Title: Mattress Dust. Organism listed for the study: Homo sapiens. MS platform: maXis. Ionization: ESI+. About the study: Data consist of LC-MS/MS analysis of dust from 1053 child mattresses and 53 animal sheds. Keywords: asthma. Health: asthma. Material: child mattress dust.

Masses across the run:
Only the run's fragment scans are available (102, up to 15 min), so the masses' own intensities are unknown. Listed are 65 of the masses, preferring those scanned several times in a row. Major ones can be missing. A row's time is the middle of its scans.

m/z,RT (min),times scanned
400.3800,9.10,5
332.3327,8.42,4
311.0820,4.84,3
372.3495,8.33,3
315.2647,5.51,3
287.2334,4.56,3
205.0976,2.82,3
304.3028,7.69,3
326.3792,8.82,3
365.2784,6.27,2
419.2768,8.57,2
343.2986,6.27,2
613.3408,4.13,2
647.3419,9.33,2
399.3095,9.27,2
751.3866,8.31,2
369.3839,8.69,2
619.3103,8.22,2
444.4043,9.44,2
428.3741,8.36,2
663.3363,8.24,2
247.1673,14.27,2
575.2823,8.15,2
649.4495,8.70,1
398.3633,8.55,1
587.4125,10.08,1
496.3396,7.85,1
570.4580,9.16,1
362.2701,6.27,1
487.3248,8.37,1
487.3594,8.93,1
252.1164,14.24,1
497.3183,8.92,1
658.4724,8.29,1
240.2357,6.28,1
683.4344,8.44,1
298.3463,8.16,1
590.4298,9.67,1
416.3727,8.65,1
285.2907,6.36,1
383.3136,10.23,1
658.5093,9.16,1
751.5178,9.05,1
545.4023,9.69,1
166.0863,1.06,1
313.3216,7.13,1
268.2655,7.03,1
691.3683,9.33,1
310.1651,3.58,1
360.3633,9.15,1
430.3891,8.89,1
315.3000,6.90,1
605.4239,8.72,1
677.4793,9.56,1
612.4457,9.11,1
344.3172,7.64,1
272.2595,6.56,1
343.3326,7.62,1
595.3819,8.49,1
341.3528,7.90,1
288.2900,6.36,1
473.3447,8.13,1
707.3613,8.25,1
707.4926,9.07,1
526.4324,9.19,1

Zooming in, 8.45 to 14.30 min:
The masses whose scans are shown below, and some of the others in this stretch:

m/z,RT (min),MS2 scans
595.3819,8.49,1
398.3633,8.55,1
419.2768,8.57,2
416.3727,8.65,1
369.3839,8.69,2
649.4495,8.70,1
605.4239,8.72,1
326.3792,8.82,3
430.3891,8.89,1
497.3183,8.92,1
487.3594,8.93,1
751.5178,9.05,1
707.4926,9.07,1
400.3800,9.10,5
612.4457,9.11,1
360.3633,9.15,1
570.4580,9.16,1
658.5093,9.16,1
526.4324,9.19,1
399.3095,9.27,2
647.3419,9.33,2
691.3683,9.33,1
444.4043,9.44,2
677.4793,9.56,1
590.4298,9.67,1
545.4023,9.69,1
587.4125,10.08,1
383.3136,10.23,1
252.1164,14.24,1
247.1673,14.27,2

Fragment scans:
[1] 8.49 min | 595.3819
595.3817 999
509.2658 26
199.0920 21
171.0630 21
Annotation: Ion formula probably C33H55O9+. A better scan would help confirm this.

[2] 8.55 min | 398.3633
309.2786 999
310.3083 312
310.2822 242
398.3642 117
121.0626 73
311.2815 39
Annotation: Tentatively CCCCCCCCC=CCCCCCCCC(=O)OCC[N+](C)(C)CCO or a related isomer (C24H48NO3, [M]+). Confidence 0.56. Class: Fatty Acyls.
Annotated peaks: m/z 398.3642 C24H48NO3+ precursor; m/z 310.3083 C20H40NO+ (C4H8O2 lost); m/z 309.2786 C20H37O2+ (C4H11NO lost)

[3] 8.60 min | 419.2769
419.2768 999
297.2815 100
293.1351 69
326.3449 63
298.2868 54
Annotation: Ion formula probably C23H40NaO5+. Confidence 0.51.
Annotated peaks: m/z 419.2768 C23H40NaO5+ precursor; m/z 297.2815 C19H37O2+ (C4H3NaO3 lost); m/z 293.1351 C14H22NaO5+ (C9H18 lost)

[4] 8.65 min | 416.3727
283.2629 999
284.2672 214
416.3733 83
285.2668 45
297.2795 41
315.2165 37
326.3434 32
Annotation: Ion formula probably C24H50NO4+. Confidence 0.71.
Annotated peaks: m/z 416.3733 C24H50NO4+ precursor; m/z 297.2795 C19H37O2+ (C5H13NO2 lost); m/z 283.2629 C18H35O2+ (C6H15NO2 lost)

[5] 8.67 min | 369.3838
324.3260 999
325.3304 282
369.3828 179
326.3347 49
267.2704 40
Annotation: [M+H]+ of C23H48N2O; probably Stearamidopropyl dimethylamine, CCCCCCCCCCCCCCCCCC(=O)NCCCN(C)C or a near isomer. Confidence 0.80. Class: Fatty Acyls.
Annotated peaks: m/z 369.3828 C23H49N2O+ precursor; m/z 324.3260 C21H42NO+ (C2H7N lost); m/z 267.2704 C18H35O+ (C5H14N2 lost)

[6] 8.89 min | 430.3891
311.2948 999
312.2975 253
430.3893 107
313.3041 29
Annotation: Tentatively bis(2-hydroxyethyl)-methyl-(2-octadecanoyloxyethyl)azanium, CCCCCCCCCCCCCCCCCC(=O)OCC[N+](C)(CCO)CCO or a related isomer (C25H52NO4, [M]+). Confidence 0.62.
Annotated peaks: m/z 430.3893 C25H52NO4+ precursor; m/z 311.2948 C20H39O2+ (C5H13NO2 lost)

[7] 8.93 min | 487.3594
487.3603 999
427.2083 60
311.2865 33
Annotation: The ion is C25H52NaO7+. This ion alone may not settle the call.

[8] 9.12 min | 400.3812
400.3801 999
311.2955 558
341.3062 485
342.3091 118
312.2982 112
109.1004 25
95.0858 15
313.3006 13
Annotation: Likely formula C24H50NO3 ([M]+, ion C24H50NO3+). Confidence 0.81.
Annotated peaks: m/z 400.3801 C24H50NO3+ precursor; m/z 341.3062 C21H41O3+ (C3H9N lost); m/z 311.2955 C20H39O2+ (C4H11NO lost); m/z 109.1004 C8H13+

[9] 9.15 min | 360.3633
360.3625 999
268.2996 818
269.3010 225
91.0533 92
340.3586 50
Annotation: [M]+ of C25H46N; probably Cetalkonium, CCCCCCCCCCCCCCCC[N+](C)(C)Cc1ccccc1 or a near isomer. Confidence 0.83.
Annotated peaks: m/z 360.3625 C25H46N+ precursor; m/z 268.2996 C18H38N+ (C7H8 lost); m/z 91.0533 C7H7+

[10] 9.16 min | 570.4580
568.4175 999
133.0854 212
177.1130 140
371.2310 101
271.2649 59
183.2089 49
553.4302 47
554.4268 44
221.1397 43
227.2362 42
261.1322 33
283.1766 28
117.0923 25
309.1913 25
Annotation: Likely formula C29H60O9 ([M+NH4]+, ion C29H64NO9+).

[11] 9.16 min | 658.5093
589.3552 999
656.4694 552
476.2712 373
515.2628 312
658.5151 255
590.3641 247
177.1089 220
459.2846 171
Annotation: Ion formula probably C33H72NO11+. A better scan would help confirm this. Some main peaks are unassigned, so the spectrum may be mixed.

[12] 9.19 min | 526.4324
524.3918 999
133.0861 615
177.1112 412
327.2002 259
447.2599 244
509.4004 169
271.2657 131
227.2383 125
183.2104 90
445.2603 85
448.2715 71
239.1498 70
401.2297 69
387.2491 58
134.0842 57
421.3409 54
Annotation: Likely formula C27H56O8 ([M+NH4]+, ion C27H60NO8+). Confidence 0.76. Class: Organooxygen compounds.
Ranked candidates for C27H56O8 [M+NH4]+: CCCCCCCCCCCCCOCCOCCOCCOCCOCCOCCOCCO 0.18; CC(C)CCCCCCCCCCOCCOCCOCCOCCOCCOCCOCCO 0.15; none of these 0.67
Annotated peaks: m/z 509.4004 C27H57O8+ (NH3 lost); m/z 327.2002 C14H31O8+ (C13H29N lost); m/z 271.2657 C17H35O2+; m/z 239.1498 C10H23O6+; m/z 227.2383 C15H31O+; m/z 183.2104 C13H27+

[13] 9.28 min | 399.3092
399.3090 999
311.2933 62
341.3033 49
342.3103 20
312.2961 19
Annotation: Tentatively 2-[2-[2-(2-tridecan-7-yloxyethoxy)ethoxy]ethoxy]ethanol, CCCCCCC(CCCCCC)OCCOCCOCCOCCO or a related isomer (C21H44O5, [M+Na]+). Confidence 0.52. Class: Organooxygen compounds. This ion alone may not settle the call.
Annotated peaks: m/z 399.3090 C21H44NaO5+ precursor; m/z 341.3033 C21H41O3+; m/z 311.2933 C20H39O2+

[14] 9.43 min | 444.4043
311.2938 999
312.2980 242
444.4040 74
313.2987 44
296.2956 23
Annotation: Ion formula probably C26H54NO4+. Confidence 0.68.
Ranked candidates for C26H54NO4 [M]+: CCCCCCCCCCCCCCCCCC(=O)OCC[N+](C)(C)CCOCCO (in silico) 0.11; none of these 0.89
Annotated peaks: m/z 444.4040 C26H54NO4+ precursor; m/z 311.2938 C20H39O2+ (C6H15NO2 lost)

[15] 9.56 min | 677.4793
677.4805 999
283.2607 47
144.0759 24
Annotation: Tentatively CCCCCCCCCCCCCCOCCOCCOCCOCCOCCOCCOCCOCCOCCOCCO or a related isomer (C34H70O11, [M+Na]+). Confidence 0.50. Class: Organooxygen compounds. This ion alone may not settle the call.
Annotated peaks: m/z 677.4805 C34H70NaO11+ precursor; m/z 283.2607 C18H35O2+

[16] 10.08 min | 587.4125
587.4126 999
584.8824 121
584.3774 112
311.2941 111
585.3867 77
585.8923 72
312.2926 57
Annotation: The ion is C30H60NaO9+. This ion alone may not settle the call.

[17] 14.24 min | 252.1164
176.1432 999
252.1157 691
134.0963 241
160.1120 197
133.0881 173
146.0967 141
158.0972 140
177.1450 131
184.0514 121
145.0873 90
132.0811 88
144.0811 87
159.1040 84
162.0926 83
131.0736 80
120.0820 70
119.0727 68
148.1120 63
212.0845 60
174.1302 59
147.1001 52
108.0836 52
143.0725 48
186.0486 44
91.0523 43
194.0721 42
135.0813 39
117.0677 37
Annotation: Candidate ion formulas, none certain: C12H18N3OS+, score 0.28. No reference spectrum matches.

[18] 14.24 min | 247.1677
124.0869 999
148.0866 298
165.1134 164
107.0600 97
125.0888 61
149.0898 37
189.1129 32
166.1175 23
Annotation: Ion formula probably C12H19N6+. Confidence 0.74.
Annotated peaks: m/z 165.1134 C8H13N4+ (C4H6N2 lost); m/z 148.0866 C8H10N3+ (C4H9N3 lost); m/z 124.0869 C6H10N3+ (C6H9N3 lost); m/z 107.0600 C6H7N2+ (C6H12N4 lost)

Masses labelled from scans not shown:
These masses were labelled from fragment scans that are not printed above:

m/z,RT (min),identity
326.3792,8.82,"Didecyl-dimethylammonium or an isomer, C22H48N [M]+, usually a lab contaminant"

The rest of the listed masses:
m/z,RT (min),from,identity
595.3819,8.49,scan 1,tentatively C33H55O9+
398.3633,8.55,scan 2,"tentatively CCCCCCCCC=CCCCCCCCC(=O)OCC[N+](C)(C)CCO or an isomer, C24H48NO3 [M]+, usually a lab contaminant"
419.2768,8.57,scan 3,tentatively C23H40NaO5+
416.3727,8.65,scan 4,tentatively C24H50NO4+
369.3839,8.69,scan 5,"likely Stearamidopropyl dimethylamine or an isomer, C23H48N2O [M+H]+, usually a lab contaminant"
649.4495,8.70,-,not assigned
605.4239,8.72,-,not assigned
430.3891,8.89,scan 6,"tentatively bis(2-hydroxyethyl)-methyl-(2-octadecanoyloxyethyl)azanium or an isomer, C25H52NO4 [M]+, usually a lab contaminant"
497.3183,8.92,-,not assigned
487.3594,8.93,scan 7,probably C25H52NaO7+
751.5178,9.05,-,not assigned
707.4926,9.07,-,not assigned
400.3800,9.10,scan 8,probably C24H50NO3 [M]+
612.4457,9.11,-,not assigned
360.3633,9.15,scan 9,"likely Cetalkonium or an isomer, C25H46N [M]+, usually a lab contaminant"
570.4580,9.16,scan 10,probably C29H60O9 [M+NH4]+
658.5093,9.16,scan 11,tentatively C33H72NO11+ (the spectrum may be mixed)
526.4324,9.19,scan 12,probably C27H56O8 [M+NH4]+
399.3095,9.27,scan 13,"tentatively 2-[2-[2-(2-tridecan-7-yloxyethoxy)ethoxy]ethoxy]ethanol or an isomer, C21H44O5 [M+Na]+, usually a lab contaminant"
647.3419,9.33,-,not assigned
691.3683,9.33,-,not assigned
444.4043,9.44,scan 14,tentatively C26H54NO4+
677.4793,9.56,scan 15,"tentatively CCCCCCCCCCCCCCOCCOCCOCCOCCOCCOCCOCCOCCOCCOCCO or an isomer, C34H70O11 [M+Na]+, usually a lab contaminant"
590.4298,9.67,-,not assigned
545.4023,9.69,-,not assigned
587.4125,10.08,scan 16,probably C30H60NaO9+
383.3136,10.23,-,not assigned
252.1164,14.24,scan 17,not assigned
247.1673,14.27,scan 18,tentatively C12H19N6+